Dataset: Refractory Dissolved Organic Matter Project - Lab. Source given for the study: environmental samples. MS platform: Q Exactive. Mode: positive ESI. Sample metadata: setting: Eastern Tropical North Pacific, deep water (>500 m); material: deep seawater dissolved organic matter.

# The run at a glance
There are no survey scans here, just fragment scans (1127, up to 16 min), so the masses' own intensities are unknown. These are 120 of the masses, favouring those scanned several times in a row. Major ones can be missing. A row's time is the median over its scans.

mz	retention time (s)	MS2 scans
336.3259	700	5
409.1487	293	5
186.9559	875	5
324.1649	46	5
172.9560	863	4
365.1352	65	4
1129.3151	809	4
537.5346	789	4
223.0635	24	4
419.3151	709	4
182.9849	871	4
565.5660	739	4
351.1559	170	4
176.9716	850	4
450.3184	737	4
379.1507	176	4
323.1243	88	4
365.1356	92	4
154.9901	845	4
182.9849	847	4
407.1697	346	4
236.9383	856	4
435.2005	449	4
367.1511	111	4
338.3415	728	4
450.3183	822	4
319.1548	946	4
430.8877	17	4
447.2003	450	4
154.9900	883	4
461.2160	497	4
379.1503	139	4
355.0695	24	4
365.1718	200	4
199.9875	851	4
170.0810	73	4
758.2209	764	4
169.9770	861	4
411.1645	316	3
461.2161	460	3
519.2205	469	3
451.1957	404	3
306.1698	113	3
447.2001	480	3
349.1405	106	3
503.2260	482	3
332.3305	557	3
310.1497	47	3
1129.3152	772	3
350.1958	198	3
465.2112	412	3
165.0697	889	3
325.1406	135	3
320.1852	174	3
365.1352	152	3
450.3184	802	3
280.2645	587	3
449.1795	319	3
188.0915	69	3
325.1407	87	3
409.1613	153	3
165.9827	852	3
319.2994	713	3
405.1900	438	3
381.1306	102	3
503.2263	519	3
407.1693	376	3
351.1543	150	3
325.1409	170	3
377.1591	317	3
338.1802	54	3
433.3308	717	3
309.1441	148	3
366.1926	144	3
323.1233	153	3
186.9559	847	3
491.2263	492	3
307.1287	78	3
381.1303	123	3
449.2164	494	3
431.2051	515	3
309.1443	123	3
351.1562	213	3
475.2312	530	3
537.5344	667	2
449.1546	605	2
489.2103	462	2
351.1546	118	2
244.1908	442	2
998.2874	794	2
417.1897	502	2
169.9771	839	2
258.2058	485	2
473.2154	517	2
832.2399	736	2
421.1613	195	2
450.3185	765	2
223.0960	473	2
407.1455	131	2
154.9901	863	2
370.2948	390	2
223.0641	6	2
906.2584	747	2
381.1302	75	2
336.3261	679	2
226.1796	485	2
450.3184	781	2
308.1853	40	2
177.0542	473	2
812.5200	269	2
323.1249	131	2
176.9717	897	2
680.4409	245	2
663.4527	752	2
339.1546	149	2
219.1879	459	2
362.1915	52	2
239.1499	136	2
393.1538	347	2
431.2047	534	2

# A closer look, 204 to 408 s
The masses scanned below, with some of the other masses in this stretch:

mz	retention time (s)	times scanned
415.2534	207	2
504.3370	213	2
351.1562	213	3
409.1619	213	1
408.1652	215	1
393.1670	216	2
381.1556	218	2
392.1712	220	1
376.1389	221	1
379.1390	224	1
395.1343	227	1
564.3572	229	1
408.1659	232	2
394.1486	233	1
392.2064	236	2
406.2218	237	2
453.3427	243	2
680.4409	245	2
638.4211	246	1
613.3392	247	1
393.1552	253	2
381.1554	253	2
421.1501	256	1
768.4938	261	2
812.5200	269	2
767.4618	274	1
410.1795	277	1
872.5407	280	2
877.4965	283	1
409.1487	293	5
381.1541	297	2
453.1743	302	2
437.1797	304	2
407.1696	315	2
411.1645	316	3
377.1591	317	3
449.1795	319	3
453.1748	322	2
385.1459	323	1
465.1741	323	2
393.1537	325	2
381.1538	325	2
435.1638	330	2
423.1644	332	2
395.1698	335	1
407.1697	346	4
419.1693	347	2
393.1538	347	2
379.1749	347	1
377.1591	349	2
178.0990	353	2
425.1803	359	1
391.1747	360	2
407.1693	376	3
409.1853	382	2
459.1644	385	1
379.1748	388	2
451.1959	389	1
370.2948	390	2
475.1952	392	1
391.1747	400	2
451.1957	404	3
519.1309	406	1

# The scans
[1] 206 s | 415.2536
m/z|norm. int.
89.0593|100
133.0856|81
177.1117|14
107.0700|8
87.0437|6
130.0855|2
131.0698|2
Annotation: C18H38O10, seen as [M+H]+; assigned to Nonaethylene glycol, OCCOCCOCCOCCOCCOCCOCCOCCOCCO. Class: Organooxygen compounds.
Annotated peaks:
- 87.0437 C4H7O2+
- 89.0593 C4H9O2+ (*CCOCCO)
- 107.0700 C4H11O3+ (*OCCOCCO)
- 133.0856 C6H13O3+ (*CCOCCOCCO)
- 177.1117 C8H17O4+ (*CCOCCOCCOCCO)
Chance of each structure for C18H38O10 [M+H]+:
- Nonaethylene glycol, OCCOCCOCCOCCOCCOCCOCCOCCOCCO: 0.92
- none of these: 0.08

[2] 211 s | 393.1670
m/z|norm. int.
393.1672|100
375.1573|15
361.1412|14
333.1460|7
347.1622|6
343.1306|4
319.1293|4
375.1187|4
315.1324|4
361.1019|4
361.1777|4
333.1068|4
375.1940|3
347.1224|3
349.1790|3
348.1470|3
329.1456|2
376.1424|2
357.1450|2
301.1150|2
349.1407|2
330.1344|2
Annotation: Ion formula probably C22H26NaO5+. This scan alone may not settle the call.

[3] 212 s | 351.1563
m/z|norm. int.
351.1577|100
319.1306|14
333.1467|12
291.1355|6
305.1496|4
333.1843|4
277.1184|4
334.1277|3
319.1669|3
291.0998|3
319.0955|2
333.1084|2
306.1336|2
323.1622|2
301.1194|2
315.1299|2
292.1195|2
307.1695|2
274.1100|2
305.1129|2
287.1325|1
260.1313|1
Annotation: Reads as metal adduct ion.

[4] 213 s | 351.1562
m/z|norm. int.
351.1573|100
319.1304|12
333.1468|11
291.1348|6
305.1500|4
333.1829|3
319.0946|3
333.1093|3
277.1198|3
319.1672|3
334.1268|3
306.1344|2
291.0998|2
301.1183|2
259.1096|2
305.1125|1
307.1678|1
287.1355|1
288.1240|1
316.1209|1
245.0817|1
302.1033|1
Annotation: Reads as metal adduct ion.

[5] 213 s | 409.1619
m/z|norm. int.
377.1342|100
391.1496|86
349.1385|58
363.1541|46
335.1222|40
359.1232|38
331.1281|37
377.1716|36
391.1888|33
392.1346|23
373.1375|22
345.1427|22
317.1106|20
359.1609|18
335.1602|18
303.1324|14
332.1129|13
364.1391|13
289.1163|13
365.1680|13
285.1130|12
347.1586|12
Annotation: Ion formula probably C22H26NaO6+. This scan alone may not settle the call.
Annotated peaks:
- 331.1281 C20H20NaO3+ (C2H6O3 lost)
- 335.1602 C20H24NaO3+ (C2H2O3 lost)
- 349.1385 C20H22NaO4+ (C2H4O2 lost)
- 363.1541 C21H24NaO4+ (CH2O2 lost)
- 377.1342 C21H22NaO5+ (CH4O lost)
- 391.1496 C22H24NaO5+ (H2O lost)

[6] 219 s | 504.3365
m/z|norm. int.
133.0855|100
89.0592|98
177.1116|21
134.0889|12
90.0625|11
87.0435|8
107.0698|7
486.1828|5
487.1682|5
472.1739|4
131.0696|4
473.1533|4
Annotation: [M+NH4]+ of C22H46O11; best candidate, uncertain: CCOCCOCCOCCOCCOCCOCCOCCOCCOCCOCCO. Class: Organooxygen compounds.
Annotated peaks:
- 87.0435 C4H7O2+
- 89.0592 C4H9O2+
- 107.0698 C4H11O3+
- 133.0855 C6H13O3+
- 177.1116 C8H17O4+
Chance of each structure for C22H46O11 [M+NH4]+:
- CCOCCOCCOCCOCCOCCOCCOCCOCCOCCOCCO: 0.51
- OCCOCCOCCOCCOCCCCOCCOCCOCCOCCOCCO: 0.09
- none of these: 0.40

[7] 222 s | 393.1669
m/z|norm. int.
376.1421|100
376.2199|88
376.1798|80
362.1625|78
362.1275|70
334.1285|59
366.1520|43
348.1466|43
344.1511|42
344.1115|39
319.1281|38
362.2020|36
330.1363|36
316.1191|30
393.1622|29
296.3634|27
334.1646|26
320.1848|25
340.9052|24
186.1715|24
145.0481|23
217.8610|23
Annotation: Ion formula probably C22H26NaO5+. This scan alone may not settle the call. Some main peaks are unassigned, so the spectrum may be mixed.

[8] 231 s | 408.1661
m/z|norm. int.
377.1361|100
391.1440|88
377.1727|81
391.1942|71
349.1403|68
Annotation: Ion formula probably C20H26NO8+. This scan alone may not settle the call. Some main peaks are unassigned, so the spectrum may be mixed.

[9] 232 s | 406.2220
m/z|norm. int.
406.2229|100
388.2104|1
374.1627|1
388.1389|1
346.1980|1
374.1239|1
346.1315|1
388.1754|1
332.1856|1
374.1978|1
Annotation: Likely formula C22H31NO6 ([M+H]+, ion C22H32NO6+).

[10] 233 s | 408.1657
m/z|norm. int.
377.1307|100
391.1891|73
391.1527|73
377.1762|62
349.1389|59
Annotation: Ion formula probably C20H26NO8+. This scan alone may not settle the call. Some main peaks are unassigned, so the spectrum may be mixed.

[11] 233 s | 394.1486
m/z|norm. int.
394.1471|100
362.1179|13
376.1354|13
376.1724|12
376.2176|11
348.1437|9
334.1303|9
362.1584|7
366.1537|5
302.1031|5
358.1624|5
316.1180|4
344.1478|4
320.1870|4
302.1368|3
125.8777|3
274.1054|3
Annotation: Ion formula probably C19H24NO8+. Another ion of the same compound would help confirm this.

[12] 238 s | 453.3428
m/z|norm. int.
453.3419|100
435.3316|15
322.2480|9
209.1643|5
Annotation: Composition C24H45N4O4+; not identified further.
Annotated peaks:
- 209.1643 C12H21N2O+
- 322.2480 C18H32N3O2+ (C6H13NO2 lost)
- 435.3316 C24H43N4O3+ (H2O lost)
- 453.3419 C24H45N4O4+ precursor

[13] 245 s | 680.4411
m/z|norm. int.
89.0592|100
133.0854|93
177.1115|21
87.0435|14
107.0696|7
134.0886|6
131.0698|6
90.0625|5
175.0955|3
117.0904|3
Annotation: Likely formula C30H62O15 ([M+NH4]+, ion C30H66NO15+). Class: Organooxygen compounds.
Annotated peaks:
- 87.0435 C4H7O2+
- 89.0592 C4H9O2+
- 107.0696 C4H11O3+
- 131.0698 C6H11O3+
- 133.0854 C6H13O3+
- 177.1115 C8H17O4+
Chance of each structure for C30H62O15 [M+NH4]+:
- CCOCCOCCOCCOCCOCCOCCOCCOCCOCCOCCOCCOCCOCCOCCO: 0.43
- OCCOCCOCCOCCOCCOCCOCCCCOCCOCCOCCOCCOCCOCCOCCO: 0.17
- none of these: 0.40

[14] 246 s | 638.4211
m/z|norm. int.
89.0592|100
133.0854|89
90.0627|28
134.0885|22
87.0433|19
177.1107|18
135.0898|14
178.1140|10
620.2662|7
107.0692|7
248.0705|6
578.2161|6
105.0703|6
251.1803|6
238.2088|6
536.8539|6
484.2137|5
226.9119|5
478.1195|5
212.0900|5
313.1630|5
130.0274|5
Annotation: Ion formula probably C28H62NO14+. The selected precursor is its M+2 isotope peak.

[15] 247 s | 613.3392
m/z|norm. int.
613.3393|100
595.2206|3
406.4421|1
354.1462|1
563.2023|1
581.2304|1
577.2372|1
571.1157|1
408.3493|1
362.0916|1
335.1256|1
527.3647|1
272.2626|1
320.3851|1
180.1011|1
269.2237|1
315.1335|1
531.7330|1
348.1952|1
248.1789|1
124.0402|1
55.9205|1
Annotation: Composition C26H54NaO14+; not identified further. Another ion of the same compound would help confirm this.

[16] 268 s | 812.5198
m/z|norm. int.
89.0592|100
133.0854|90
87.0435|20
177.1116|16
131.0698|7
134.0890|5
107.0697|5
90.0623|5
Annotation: Likely formula C36H74O18 ([M+NH4]+, ion C36H78NO18+). Class: Organooxygen compounds.
Annotated peaks:
- 87.0435 C4H7O2+
- 89.0592 C4H9O2+
- 107.0697 C4H11O3+
- 131.0698 C6H11O3+
- 133.0854 C6H13O3+
- 177.1116 C8H17O4+

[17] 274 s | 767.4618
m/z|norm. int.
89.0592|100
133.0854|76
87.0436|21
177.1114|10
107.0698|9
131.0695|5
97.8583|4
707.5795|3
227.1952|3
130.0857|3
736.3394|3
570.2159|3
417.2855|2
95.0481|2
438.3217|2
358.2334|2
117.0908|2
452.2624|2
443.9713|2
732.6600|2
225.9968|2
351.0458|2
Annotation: Likely HO-PEG17-OH, OCCOCCOCCOCCOCCOCCOCCOCCOCCOCCOCCOCCOCCOCCOCCOCCOCCO (C34H70O18, [M+H]+). Class: Organooxygen compounds.
Annotated peaks:
- 87.0436 C4H7O2+
- 89.0592 C4H9O2+ (*CCOCCO)
- 107.0698 C4H11O3+ (*OCCOCCO)
- 131.0695 C6H11O3+
- 133.0854 C6H13O3+ (*CCOCCOCCO)
- 177.1114 C8H17O4+ (*CCOCCOCCOCCO)
Chance of each structure for C34H70O18 [M+H]+:
- HO-PEG17-OH, OCCOCCOCCOCCOCCOCCOCCOCCOCCOCCOCCOCCOCCOCCOCCOCCOCCO: 0.79
- none of these: 0.21

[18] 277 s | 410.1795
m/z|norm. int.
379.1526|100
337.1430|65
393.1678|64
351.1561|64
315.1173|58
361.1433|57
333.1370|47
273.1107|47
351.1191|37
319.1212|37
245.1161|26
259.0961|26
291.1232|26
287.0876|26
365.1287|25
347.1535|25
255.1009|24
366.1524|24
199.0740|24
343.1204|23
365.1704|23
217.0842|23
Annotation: Ion formula probably C20H28NO8+. Another ion of the same compound would help confirm this. Some main peaks are unassigned, so the spectrum may be mixed.

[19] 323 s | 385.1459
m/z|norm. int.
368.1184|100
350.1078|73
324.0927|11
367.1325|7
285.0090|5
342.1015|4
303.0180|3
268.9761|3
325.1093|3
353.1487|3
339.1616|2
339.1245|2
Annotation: Precursor loses NH3 to 368.1184, H2O + NH3 to 350.1078.

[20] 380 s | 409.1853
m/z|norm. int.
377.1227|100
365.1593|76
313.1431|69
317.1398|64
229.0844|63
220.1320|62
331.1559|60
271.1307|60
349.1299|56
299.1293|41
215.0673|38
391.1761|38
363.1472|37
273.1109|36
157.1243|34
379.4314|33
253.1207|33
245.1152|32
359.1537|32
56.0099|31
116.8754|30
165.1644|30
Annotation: Ion formula probably C21H29O8+.

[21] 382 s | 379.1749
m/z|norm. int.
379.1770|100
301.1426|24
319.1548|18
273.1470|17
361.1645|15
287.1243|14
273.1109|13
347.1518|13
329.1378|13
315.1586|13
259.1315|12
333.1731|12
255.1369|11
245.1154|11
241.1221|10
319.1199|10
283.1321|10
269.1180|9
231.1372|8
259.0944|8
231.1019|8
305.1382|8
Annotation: Precursor loses H2O to 361.1645, CH2O2 + H2O to 315.1586.

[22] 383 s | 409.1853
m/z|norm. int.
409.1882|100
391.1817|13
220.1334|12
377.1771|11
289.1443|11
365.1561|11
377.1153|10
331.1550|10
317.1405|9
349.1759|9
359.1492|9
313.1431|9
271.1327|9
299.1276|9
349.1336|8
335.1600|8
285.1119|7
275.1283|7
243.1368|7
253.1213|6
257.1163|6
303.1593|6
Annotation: Ion formula probably C21H29O8+.

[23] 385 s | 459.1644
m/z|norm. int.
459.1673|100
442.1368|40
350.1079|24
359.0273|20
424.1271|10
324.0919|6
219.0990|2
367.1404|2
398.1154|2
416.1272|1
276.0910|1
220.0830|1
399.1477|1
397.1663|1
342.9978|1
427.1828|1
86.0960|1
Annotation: Precursor loses NH3 to 442.1368, H2O + NH3 to 424.1271.

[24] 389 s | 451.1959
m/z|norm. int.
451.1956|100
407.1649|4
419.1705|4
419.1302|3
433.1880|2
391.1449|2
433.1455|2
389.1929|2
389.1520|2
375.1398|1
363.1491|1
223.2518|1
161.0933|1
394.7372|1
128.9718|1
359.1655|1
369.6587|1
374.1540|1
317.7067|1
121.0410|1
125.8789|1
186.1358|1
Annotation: Ion formula probably C23H31O9+. This scan alone may not settle the call.

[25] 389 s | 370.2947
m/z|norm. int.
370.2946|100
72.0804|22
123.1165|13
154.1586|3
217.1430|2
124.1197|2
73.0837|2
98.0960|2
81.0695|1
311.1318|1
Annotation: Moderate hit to Methyl 1,2,2,6,6-pentamethyl-4-piperidinyl sebacate, COC(=O)CCCCCCCCC(=O)OC1CC(C)(C)N(C)C(C)(C)C1; C21H39NO4 as [M+H]+. The formula is firmer than the structure.
Annotated peaks:
- 72.0804 C4H10N+
- 81.0695 C6H9+
- 98.0960 C6H12N+
- 123.1165 C9H15+
- 154.1586 C10H20N+
- 370.2946 C21H40NO4+ precursor

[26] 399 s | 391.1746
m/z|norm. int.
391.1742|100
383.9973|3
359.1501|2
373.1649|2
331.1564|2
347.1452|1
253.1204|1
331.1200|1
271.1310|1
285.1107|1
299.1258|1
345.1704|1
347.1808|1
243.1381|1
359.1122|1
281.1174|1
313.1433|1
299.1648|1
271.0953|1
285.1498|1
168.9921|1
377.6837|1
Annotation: Likely formula C21H26O7 ([M+H]+, ion C21H27O7+).

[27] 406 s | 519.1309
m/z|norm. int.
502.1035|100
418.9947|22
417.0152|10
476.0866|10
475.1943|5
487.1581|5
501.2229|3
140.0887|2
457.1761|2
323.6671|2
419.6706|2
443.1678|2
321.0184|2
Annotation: Precursor loses NH3 to 502.1035.

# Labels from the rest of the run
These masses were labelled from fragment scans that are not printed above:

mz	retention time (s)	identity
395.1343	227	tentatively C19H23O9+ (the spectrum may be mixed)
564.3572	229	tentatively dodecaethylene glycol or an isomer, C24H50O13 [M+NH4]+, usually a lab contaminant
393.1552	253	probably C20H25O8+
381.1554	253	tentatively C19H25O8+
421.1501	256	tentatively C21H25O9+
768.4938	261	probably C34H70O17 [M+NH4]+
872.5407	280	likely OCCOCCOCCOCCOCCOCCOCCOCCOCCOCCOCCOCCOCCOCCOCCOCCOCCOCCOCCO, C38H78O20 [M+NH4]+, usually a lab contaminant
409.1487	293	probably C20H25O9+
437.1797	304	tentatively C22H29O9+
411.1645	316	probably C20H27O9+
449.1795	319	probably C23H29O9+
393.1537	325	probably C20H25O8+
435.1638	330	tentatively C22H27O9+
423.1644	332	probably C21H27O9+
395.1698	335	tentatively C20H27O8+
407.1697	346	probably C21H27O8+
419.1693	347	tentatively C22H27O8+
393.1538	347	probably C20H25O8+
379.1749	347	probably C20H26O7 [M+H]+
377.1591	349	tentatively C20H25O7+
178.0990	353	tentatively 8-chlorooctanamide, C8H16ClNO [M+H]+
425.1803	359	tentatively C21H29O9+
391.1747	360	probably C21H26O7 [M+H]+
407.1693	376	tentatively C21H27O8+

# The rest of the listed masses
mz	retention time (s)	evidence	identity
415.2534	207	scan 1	Nonaethylene glycol, C18H38O10 [M+H]+, usually a lab contaminant
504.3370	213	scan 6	tentatively CCOCCOCCOCCOCCOCCOCCOCCOCCOCCOCCO, C22H46O11 [M+NH4]+, usually a lab contaminant
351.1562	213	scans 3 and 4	probably a metal adduct ion
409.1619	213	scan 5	tentatively C22H26NaO6+
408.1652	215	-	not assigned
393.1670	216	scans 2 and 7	tentatively C22H26NaO5+
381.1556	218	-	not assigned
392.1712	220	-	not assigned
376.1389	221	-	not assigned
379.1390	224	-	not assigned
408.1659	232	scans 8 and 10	tentatively C20H26NO8+ (the spectrum may be mixed)
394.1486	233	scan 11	tentatively C19H24NO8+
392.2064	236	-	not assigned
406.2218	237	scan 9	probably C22H31NO6 [M+H]+
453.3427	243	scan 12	C24H45N4O4+
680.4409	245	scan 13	probably C30H62O15 [M+NH4]+
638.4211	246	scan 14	perhaps an isotope peak of C28H62NO14+
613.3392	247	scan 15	probably C26H54NaO14+
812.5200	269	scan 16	probably C36H74O18 [M+NH4]+
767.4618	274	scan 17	likely HO-PEG17-OH, C34H70O18 [M+H]+, usually a lab contaminant
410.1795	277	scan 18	tentatively C20H28NO8+ (the spectrum may be mixed)
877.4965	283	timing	probably [M+Na]+ of the molecule that gives 872.5407 (C38H78O20), usually a lab contaminant
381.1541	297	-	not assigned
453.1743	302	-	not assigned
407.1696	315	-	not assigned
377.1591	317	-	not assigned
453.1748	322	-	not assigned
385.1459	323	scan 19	not assigned
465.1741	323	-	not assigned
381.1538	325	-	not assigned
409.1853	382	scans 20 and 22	tentatively C21H29O8+
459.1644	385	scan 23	not assigned
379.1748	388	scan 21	not assigned
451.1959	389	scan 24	tentatively C23H31O9+
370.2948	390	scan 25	tentatively Methyl 1,2,2,6,6-pentamethyl-4-piperidinyl sebacate or an isomer, C21H39NO4 [M+H]+, usually a lab contaminant
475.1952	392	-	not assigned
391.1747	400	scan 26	probably C21H26O7 [M+H]+
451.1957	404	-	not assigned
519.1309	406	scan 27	not assigned

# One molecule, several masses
- At 280 s, 2 masses probably come from one molecule, likely OCCOCCOCCOCCOCCOCCOCCOCCOCCOCCOCCOCCOCCOCCOCCOCCOCCOCCOCCO (C38H78O20), usually a lab contaminant: 872.5407 [M+NH4]+ and 877.4965 [M+Na]+.